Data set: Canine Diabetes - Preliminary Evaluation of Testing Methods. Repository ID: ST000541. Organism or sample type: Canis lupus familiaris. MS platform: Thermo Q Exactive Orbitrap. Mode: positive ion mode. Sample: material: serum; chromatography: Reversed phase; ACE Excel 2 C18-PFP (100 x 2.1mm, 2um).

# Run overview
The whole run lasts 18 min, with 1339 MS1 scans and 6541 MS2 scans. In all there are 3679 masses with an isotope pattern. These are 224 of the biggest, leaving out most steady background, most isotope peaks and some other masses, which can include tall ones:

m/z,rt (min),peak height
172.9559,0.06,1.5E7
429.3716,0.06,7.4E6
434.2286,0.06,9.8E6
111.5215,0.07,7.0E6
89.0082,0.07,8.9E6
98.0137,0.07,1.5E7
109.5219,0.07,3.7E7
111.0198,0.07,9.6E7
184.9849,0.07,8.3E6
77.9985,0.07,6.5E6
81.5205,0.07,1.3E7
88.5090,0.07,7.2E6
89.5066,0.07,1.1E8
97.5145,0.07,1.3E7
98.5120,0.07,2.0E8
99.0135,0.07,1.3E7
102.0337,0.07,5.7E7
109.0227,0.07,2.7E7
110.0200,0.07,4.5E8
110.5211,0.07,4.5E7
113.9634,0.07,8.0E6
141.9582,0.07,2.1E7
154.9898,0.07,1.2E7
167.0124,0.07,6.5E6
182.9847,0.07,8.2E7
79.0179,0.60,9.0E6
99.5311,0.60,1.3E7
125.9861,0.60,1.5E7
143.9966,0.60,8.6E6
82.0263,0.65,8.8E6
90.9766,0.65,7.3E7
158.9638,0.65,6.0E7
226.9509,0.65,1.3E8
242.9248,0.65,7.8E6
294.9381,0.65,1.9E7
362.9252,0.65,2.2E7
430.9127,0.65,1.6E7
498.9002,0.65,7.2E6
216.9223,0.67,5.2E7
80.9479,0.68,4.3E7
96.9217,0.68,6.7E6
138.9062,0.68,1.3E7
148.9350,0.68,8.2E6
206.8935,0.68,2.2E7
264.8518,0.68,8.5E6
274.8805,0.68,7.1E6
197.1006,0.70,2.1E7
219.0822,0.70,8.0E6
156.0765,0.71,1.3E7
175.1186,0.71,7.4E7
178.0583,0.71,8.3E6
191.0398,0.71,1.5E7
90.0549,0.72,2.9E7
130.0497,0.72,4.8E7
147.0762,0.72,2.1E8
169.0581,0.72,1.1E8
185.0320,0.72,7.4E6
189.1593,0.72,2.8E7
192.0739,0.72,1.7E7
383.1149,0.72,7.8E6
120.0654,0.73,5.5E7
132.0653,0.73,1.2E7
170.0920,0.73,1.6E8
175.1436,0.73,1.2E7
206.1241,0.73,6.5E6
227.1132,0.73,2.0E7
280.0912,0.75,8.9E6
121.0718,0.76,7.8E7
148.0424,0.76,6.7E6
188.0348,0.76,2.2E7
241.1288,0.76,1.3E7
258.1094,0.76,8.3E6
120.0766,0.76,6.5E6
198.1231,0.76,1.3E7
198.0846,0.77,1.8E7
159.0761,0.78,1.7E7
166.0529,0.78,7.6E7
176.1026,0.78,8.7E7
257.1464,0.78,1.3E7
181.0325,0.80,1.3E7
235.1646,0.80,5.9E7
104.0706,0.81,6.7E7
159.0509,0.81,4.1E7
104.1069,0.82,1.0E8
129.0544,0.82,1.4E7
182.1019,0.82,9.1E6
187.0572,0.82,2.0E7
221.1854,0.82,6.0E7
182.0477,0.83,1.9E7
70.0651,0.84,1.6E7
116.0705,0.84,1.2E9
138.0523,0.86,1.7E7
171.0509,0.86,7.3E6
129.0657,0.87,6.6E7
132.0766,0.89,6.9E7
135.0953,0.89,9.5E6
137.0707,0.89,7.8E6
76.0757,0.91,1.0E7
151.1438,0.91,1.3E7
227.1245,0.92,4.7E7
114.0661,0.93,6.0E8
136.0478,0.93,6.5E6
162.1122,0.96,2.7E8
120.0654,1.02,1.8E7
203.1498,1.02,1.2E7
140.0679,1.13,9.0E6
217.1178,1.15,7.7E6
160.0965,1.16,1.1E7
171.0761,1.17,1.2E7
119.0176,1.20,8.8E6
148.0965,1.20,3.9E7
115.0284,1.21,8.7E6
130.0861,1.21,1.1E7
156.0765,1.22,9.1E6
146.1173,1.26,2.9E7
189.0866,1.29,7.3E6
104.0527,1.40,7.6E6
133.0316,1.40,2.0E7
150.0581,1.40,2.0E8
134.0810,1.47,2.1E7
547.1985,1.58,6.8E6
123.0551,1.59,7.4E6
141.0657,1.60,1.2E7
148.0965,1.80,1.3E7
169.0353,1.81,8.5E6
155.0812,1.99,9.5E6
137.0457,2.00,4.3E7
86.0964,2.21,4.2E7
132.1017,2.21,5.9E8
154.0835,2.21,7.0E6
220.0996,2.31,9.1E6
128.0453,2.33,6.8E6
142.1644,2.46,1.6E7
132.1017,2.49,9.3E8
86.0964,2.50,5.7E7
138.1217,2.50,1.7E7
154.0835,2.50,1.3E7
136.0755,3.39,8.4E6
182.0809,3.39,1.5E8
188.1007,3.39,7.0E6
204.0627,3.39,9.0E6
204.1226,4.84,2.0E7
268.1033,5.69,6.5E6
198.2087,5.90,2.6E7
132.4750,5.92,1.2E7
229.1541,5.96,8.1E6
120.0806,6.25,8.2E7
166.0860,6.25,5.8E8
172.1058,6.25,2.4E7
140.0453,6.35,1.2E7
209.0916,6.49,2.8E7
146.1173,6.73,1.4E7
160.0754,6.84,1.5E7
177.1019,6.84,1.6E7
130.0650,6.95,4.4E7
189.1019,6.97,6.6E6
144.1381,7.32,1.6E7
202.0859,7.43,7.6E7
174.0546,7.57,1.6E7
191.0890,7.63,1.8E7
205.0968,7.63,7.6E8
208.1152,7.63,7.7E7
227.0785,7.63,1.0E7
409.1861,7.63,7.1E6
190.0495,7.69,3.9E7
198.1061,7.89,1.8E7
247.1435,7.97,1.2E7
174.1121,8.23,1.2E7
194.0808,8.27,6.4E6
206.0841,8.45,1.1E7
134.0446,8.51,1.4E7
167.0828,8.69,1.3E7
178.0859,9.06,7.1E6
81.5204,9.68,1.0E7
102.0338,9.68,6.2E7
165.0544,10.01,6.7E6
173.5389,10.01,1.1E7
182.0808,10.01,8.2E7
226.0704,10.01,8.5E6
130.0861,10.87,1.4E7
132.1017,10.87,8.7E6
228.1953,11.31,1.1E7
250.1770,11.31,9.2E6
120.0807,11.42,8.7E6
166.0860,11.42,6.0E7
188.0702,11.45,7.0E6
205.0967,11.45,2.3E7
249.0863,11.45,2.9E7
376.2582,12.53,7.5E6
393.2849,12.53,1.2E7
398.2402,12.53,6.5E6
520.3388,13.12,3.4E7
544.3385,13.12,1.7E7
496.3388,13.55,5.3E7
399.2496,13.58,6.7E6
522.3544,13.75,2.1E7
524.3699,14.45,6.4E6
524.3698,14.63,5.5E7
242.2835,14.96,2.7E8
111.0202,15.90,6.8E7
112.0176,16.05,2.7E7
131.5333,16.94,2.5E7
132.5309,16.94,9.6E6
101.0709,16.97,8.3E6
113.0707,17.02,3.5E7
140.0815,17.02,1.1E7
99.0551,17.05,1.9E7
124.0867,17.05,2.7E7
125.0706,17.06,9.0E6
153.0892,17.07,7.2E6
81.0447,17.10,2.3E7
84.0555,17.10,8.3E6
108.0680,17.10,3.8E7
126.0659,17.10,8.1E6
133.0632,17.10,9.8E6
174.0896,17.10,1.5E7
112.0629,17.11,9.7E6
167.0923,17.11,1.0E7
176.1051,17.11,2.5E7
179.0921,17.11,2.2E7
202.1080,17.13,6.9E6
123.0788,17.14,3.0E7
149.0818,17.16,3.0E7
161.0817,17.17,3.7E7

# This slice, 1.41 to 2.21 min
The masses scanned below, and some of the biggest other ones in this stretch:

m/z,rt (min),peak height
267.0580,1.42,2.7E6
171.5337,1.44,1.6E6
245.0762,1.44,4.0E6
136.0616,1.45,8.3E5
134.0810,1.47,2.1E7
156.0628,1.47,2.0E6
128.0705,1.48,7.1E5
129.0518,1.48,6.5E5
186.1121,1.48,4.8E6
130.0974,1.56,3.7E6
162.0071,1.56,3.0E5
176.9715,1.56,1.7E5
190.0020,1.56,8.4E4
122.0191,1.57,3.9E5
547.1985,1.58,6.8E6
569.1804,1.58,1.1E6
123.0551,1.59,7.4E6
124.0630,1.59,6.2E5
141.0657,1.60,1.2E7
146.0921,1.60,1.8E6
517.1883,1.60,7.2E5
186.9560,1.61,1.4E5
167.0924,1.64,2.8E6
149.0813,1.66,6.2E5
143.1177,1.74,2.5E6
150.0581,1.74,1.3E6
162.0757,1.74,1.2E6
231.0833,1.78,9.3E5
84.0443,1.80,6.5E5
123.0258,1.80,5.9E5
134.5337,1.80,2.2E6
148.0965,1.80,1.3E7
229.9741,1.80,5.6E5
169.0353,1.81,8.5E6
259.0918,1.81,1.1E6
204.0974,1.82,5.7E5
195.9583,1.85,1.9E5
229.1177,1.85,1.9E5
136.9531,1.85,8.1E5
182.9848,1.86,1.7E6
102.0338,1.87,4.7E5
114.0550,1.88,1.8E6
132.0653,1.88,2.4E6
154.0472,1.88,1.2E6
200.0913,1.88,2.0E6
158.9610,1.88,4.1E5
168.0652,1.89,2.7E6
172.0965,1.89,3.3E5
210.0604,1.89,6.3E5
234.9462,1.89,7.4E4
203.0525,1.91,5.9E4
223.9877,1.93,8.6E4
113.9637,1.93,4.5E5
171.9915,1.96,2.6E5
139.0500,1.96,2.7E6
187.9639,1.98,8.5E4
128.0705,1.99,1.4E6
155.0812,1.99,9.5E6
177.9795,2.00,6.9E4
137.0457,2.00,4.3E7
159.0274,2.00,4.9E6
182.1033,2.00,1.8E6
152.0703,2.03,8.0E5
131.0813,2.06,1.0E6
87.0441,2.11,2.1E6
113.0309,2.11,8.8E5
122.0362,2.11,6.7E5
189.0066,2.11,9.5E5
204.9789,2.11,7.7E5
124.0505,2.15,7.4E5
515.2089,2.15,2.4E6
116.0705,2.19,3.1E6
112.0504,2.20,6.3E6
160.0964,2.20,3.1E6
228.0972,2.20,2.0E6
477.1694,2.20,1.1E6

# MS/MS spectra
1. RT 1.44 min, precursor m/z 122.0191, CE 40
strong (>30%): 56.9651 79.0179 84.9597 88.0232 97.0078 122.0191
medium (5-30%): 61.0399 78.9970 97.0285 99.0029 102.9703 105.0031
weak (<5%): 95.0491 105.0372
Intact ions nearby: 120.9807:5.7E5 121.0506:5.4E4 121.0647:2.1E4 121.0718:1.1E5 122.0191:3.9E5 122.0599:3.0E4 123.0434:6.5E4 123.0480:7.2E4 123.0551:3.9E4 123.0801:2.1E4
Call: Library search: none. No formula scored well.

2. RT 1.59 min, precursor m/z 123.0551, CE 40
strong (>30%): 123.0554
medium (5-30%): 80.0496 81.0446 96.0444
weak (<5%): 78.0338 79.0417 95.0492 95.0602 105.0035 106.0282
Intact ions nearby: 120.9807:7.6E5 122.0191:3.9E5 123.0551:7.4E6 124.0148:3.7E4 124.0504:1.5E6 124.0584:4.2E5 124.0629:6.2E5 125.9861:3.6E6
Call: The ion is C6H7N2O+. Class: Pyridines and derivatives.
Assigned peaks: 123.0554 C6H7N2O+ precursor; 106.0282 C6H4NO+ (NH3 lost); 96.0444 C5H6NO+ (HCN lost); 95.0602 C5H7N2+ (CO lost); 81.0446 C4H5N2+ (C2H2O lost); 80.0496 C5H6N+ (HNCO lost)

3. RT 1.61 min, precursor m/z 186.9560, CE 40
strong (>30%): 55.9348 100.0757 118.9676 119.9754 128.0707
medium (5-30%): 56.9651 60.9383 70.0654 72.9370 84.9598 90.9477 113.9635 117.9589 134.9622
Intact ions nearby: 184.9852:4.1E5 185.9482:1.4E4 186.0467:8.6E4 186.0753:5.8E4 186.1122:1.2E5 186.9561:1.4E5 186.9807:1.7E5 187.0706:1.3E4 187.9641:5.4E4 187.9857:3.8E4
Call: Likely inorganic or metal-containing ion. The spectrum may be mixed.

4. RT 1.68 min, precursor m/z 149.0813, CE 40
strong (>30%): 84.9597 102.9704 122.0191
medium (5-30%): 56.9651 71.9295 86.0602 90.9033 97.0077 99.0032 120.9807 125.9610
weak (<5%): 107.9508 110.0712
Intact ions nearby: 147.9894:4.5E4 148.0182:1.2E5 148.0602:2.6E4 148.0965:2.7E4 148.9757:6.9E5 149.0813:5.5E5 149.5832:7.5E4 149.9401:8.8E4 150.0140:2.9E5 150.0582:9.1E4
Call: Best ion formula, uncertain: C7H9N4+. This ion alone may not settle the call. Much of the strong signal is not assigned to this ion. The spectrum may be mixed.

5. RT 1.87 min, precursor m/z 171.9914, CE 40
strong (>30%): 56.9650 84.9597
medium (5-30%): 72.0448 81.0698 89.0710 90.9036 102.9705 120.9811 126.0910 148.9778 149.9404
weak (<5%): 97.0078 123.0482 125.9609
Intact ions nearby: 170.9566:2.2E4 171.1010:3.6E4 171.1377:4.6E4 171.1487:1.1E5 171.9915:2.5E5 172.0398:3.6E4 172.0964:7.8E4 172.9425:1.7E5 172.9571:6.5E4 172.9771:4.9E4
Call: Likely inorganic or metal-containing ion.

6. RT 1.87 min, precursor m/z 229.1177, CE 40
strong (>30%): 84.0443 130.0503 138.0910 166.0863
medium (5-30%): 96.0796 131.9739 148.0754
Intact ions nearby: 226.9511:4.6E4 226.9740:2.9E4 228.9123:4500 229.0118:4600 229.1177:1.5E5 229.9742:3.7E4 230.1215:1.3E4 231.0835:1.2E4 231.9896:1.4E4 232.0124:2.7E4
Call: The ion is C10H17N2O4+.
Assigned peaks: 166.0863 C9H12NO2+ (CH5NO2 lost); 148.0754 C9H10NO+; 138.0910 C8H12NO+ (C2H5NO3 lost); 130.0503 C5H8NO3+ (C5H9NO lost); 84.0443 C4H6NO+ (C6H11NO3 lost)

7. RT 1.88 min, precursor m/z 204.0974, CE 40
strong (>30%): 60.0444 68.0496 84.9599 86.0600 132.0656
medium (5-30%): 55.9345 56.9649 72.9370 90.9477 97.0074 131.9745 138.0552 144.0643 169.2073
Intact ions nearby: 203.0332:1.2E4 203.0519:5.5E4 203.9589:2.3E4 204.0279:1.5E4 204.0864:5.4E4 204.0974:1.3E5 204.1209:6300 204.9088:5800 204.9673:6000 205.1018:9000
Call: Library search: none. No formula scored well.

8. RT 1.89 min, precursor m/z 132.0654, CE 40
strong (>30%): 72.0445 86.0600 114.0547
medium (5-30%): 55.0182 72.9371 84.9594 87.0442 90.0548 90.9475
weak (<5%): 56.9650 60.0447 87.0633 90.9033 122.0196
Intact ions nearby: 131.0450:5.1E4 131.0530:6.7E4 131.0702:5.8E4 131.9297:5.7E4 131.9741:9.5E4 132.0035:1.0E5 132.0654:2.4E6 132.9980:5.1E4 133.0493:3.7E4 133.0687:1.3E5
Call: The ion is C5H10NO3+. Class: Carboxylic acids and derivatives.
Assigned peaks: 114.0547 C5H8NO2+ (H2O lost); 90.0548 C3H8NO2+ (C2H2O lost); 87.0442 C4H7O2+ (CH3NO lost); 86.0600 C4H8NO+ (CH2O2 lost); 72.0445 C3H6NO+ (C2H4O2 lost); 55.0182 C3H3O+ (C2H7NO2 lost)

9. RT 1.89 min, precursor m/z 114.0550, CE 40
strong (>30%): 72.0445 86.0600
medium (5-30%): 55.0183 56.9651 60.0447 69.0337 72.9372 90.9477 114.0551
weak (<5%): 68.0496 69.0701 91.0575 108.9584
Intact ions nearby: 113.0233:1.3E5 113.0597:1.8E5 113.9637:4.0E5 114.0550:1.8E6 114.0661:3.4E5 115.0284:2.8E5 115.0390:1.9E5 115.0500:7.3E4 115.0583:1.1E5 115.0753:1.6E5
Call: Elutes with scan 8, and together they fit one molecule, C5H9NO3, as [M+H]+ there and [M+H-H2O]+ here. The ion is then C5H8NO2+.
Assigned peaks: 114.0551 C5H8NO2+ precursor; 86.0600 C4H8NO+ (CO lost); 72.0445 C3H6NO+ (C2H2O lost); 69.0337 C4H5O+ (CH3NO lost); 60.0447 C2H6NO+ (C3H2O lost); 55.0183 C3H3O+ (C2H5NO lost)

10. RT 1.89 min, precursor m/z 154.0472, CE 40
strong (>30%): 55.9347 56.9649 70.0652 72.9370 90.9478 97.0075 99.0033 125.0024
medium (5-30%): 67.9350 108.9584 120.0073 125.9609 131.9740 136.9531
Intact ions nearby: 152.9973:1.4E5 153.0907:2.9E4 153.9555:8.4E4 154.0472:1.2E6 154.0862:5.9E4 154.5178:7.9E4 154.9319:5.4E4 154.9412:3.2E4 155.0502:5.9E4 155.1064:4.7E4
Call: Elutes with scan 8, and the two masses fit one molecule, C5H9NO3, as [M+H]+ there and [M+Na]+ here. The ion is then C5H9NNaO3+.

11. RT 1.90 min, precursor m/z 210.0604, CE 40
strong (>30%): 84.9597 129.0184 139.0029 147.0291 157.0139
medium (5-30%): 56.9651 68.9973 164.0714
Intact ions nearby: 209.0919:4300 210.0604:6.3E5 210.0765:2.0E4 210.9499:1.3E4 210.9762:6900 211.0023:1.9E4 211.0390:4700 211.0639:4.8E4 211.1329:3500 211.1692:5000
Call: Likely Citric acid, O=C(O)CC(O)(CC(=O)O)C(=O)O (C6H8O7, [M+NH4]+). Class: Carboxylic acids and derivatives.
Structure candidates for C6H8O7 [M+NH4]+, most likely first: Citric acid, O=C(O)CC(O)(CC(=O)O)C(=O)O 0.89; other 0.11
Assigned peaks: 157.0139 C6H5O5+ (2 H2O + NH3 lost); 147.0291 C5H7O5+ (CH5NO2 lost); 129.0184 C5H5O4+; 68.9973 C3HO2+

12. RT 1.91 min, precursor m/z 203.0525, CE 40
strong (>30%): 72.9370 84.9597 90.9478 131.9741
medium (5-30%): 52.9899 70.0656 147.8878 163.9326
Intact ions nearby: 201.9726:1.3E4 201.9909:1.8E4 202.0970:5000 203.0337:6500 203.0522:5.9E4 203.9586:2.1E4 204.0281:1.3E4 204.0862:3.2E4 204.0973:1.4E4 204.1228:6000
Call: Likely inorganic or metal-containing ion. A better scan would help confirm this.

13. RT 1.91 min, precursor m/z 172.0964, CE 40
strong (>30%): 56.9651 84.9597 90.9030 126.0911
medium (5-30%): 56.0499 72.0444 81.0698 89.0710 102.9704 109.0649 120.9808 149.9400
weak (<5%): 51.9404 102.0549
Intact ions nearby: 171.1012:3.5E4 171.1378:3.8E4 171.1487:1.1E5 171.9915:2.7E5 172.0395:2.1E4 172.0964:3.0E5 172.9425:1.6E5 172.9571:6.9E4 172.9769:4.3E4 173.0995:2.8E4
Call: The ion is C8H14NO3+. Much of the strong signal is not assigned to this ion. The spectrum may be mixed.

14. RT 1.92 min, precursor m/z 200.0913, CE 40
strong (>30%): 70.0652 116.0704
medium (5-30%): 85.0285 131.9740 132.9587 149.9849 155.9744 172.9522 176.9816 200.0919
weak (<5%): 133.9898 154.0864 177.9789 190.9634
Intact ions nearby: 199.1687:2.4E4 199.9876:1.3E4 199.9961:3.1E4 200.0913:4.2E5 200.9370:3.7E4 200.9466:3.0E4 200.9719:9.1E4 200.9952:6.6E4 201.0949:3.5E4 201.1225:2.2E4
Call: Ion C9H14NO4+, likely [M+H]+ of C9H13NO4; structure open. Class: Carboxylic acids and derivatives.
Structure candidates for C9H13NO4 [M+H]+, most likely first: 1-(4-oxobutanoyl)pyrrolidine-2-carboxylic acid, O=CCCC(=O)N1CCCC1C(=O)O 0.18; 1-(3-oxobutanoyl)pyrrolidine-2-carboxylic acid, CC(=O)CC(=O)N1CCCC1C(=O)O (in silico) 0.03; other 0.79
Assigned peaks: 200.0919 C9H14NO4+ precursor; 116.0704 C5H10NO2+ (C4H4O2 lost); 85.0285 C4H5O2+ (C5H9NO2 lost); 70.0652 C4H8N+ (C5H6O4 lost)

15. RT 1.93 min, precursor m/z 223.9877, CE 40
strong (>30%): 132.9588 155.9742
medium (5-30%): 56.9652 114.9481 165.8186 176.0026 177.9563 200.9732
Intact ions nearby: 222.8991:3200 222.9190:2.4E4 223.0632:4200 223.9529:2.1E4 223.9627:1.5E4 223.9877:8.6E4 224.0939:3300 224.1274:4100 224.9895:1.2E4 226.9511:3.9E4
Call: Likely inorganic or metal-containing ion.

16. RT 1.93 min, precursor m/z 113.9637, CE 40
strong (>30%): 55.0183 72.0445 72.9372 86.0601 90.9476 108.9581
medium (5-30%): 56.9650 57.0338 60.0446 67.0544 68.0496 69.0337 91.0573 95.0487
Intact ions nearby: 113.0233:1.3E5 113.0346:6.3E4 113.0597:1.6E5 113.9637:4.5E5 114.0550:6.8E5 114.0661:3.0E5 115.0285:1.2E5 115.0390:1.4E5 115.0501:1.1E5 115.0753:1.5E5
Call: Probably not a sample metabolite as such: iron adduct ion, FeC2H4NO+. A better scan would help confirm this. The spectrum may be mixed.

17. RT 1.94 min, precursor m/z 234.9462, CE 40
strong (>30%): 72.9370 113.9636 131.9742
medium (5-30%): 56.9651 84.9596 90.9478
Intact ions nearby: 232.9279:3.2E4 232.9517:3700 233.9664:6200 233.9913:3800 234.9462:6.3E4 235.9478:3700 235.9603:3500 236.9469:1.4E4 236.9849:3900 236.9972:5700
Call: Likely inorganic or metal-containing ion.

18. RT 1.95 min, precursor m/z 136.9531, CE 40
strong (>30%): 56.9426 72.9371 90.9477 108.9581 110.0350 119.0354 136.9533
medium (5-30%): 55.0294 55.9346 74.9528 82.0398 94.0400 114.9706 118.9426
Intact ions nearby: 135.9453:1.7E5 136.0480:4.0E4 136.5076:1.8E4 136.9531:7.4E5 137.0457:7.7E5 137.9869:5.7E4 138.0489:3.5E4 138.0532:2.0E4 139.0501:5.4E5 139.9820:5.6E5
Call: Likely inorganic or metal-containing ion. The spectrum may be mixed.

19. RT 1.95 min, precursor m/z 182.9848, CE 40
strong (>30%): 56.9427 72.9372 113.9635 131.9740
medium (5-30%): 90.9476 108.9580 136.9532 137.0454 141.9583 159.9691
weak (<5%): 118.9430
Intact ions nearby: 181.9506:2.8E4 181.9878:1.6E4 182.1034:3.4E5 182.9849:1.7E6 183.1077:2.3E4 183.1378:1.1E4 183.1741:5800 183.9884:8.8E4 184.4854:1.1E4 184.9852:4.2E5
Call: Likely inorganic or metal-containing ion.

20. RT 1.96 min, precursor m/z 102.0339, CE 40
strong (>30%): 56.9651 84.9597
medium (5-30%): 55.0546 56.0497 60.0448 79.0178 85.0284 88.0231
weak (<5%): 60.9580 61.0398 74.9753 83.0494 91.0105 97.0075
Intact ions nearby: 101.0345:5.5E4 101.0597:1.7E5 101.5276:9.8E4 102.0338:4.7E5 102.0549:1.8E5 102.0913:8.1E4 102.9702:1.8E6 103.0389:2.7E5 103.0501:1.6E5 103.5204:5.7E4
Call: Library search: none. No formula scored well. The spectrum may be mixed.

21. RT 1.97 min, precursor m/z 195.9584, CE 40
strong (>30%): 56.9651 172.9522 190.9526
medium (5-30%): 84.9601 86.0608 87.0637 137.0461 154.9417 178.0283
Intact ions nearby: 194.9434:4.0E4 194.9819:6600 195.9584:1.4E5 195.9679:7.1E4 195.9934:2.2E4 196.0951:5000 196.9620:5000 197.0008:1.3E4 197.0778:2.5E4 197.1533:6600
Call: Likely inorganic or metal-containing ion.

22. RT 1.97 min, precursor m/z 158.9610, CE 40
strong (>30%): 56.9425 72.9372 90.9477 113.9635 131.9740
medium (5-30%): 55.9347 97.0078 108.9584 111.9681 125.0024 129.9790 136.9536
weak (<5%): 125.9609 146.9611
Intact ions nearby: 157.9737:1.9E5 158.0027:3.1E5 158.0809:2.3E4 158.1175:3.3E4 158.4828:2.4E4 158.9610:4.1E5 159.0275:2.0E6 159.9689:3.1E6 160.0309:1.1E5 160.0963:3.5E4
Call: Likely inorganic or metal-containing ion. The spectrum may be mixed.

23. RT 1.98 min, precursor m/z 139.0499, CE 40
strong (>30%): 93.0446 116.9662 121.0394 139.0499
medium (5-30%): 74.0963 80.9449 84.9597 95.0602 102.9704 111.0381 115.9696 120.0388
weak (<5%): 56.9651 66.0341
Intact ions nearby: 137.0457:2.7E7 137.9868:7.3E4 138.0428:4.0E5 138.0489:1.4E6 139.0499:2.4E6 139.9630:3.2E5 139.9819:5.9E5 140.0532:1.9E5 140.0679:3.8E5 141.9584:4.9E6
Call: Ion C6H7N2O2+, likely [M+H]+ of C6H6N2O2; structure open. The call may need more than this one scan.
Structure candidates for C6H6N2O2 [M+H]+, most likely first: 2-aminonicotinic acid, Nc1ncccc1C(=O)O 0.25; Urocanic acid, O=C(O)C=Cc1cnc[nH]1 0.08; other 0.67
Assigned peaks: 121.0394 C6H5N2O+ (H2O lost); 95.0602 C5H7N2+ (CO2 lost); 93.0446 C5H5N2+ (CH2O2 lost); 66.0341 C4H4N+ (C2H3NO2 lost)

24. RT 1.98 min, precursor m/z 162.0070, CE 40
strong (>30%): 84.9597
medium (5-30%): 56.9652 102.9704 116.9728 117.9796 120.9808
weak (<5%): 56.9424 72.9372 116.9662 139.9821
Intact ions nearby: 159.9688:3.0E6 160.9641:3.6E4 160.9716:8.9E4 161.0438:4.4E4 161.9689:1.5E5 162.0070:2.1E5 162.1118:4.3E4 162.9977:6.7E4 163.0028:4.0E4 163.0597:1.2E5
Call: Likely inorganic or metal-containing ion. The spectrum may be mixed.

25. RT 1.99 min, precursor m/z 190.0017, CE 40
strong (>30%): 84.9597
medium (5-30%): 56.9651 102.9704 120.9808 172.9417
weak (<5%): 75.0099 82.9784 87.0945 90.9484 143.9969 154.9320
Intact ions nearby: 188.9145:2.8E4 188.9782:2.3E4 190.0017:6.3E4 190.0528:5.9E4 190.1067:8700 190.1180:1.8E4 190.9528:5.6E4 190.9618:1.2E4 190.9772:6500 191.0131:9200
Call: Likely inorganic or metal-containing ion. The spectrum may be mixed.

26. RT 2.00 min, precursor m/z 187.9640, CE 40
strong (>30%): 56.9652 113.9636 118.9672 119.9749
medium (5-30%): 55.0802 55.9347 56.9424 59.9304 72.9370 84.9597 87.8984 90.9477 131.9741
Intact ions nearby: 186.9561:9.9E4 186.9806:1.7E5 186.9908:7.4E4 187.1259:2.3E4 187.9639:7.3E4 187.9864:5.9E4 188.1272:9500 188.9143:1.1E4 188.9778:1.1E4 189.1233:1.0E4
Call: Likely inorganic or metal-containing ion. The spectrum may be mixed.

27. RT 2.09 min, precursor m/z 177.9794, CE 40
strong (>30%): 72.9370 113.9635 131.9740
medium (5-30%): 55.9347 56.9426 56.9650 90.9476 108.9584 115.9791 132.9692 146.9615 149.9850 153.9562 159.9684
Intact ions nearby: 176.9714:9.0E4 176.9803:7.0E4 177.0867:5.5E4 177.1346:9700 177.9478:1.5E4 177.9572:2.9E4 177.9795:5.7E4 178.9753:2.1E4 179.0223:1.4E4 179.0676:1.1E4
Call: Likely inorganic or metal-containing ion.

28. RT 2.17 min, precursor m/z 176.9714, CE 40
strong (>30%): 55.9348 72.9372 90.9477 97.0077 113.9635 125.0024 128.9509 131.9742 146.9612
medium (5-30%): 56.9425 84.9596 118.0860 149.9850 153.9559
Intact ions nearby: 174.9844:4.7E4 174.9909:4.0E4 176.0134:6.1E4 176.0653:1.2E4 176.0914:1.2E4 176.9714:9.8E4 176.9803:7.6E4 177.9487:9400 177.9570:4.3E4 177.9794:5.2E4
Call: Likely inorganic or metal-containing ion.

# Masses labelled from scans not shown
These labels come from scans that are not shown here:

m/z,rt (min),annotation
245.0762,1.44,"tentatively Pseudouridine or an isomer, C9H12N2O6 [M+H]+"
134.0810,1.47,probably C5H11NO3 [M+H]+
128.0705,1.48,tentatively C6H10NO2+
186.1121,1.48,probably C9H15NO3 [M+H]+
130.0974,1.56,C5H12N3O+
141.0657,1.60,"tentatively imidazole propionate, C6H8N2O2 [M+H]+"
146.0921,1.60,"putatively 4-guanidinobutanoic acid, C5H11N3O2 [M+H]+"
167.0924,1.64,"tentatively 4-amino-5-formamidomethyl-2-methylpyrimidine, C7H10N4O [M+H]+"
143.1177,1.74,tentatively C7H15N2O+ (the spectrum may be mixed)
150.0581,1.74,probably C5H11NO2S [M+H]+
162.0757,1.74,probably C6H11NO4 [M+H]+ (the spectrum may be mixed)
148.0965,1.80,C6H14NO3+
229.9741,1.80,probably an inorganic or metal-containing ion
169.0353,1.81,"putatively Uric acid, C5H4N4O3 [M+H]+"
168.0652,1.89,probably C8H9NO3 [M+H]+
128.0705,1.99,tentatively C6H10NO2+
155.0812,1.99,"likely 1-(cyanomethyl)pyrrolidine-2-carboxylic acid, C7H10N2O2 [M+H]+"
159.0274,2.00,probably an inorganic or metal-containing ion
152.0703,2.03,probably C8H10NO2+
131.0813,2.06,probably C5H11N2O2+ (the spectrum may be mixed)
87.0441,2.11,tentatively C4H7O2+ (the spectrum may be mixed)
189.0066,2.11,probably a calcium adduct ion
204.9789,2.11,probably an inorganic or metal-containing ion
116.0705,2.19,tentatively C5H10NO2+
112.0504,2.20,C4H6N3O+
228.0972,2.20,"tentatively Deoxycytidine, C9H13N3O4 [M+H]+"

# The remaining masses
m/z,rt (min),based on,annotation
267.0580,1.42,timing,probably [M+Na]+ of the molecule that gives 245.0762 (tentatively Pseudouridine or an isomer)
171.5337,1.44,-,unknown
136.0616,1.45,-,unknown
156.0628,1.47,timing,probably [M+Na]+ of the molecule that gives 134.0810 (C5H11NO3)
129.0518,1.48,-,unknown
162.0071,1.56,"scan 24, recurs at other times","probably an inorganic or metal-containing ion (perhaps background, or a peak's tail)"
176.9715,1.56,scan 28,probably an inorganic or metal-containing ion
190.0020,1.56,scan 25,probably an inorganic or metal-containing ion
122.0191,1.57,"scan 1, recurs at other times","unknown (perhaps background, or a peak's tail)"
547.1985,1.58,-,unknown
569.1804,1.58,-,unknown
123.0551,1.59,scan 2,C6H7N2O+
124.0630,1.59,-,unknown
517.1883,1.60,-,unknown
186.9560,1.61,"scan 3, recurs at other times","probably an inorganic or metal-containing ion (perhaps background, or a peak's tail)"
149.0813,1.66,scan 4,tentatively C7H9N4+ (the spectrum may be mixed)
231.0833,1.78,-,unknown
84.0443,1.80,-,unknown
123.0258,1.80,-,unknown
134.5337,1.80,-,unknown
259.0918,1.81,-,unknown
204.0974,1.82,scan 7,unknown
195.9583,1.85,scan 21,probably an inorganic or metal-containing ion
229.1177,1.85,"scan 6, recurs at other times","C10H17N2O4+ (perhaps background, or a peak's tail)"
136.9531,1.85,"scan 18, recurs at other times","probably an inorganic or metal-containing ion (perhaps background, or a peak's tail)"
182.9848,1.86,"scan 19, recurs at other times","probably an inorganic or metal-containing ion (perhaps background, or a peak's tail)"
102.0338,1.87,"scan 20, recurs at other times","unknown (perhaps background, or a peak's tail)"
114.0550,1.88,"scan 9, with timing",probably [M+H-H2O]+ of the molecule that gives 132.0653 (C5H9NO3)
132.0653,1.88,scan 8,"C5H10NO3+, which with 154.0472 and 114.0550 fits [M+H]+ of C5H9NO3"
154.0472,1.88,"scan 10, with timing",probably [M+Na]+ of the molecule that gives 132.0653 (C5H9NO3)
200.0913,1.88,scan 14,probably C9H13NO4 [M+H]+
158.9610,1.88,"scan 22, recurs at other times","probably an inorganic or metal-containing ion (perhaps background, or a peak's tail)"
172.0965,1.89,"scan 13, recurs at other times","probably C8H14NO3+ (the spectrum may be mixed) (perhaps background, or a peak's tail)"
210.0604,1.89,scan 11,"likely Citric acid, C6H8O7 [M+NH4]+"
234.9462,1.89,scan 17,probably an inorganic or metal-containing ion
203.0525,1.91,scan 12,probably an inorganic or metal-containing ion
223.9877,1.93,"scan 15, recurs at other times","probably an inorganic or metal-containing ion (perhaps background, or a peak's tail)"
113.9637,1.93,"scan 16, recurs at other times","probably an iron adduct ion (perhaps background, or a peak's tail)"
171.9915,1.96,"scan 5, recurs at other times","probably an inorganic or metal-containing ion (perhaps background, or a peak's tail)"
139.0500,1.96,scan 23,probably C6H6N2O2 [M+H]+
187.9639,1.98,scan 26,probably an inorganic or metal-containing ion
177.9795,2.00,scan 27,probably an inorganic or metal-containing ion
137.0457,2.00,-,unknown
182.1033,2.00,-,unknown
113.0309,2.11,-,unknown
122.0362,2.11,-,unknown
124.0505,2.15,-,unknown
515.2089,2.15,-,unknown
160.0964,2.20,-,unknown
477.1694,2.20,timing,probably [2M+Na]+ of the molecule that gives 228.0972 (tentatively Deoxycytidine)

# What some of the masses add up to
- At 1.44 min, 2 masses probably come from one molecule, tentatively Pseudouridine or an isomer (C9H12N2O6): 245.0762 [M+H]+ and 267.0580 [M+Na]+.
- At 1.47 min, 2 masses probably come from one molecule, C5H11NO3: 134.0810 [M+H]+ and 156.0628 [M+Na]+.
- At 1.88 min, 3 masses probably come from one molecule, C5H9NO3: 132.0653 [M+H]+, 154.0472 [M+Na]+ and 114.0550 [M+H-H2O]+.
- At 2.20 min, 2 masses probably come from one molecule, tentatively Deoxycytidine (C9H13N3O4): 228.0972 [M+H]+ and 477.1694 [2M+Na]+.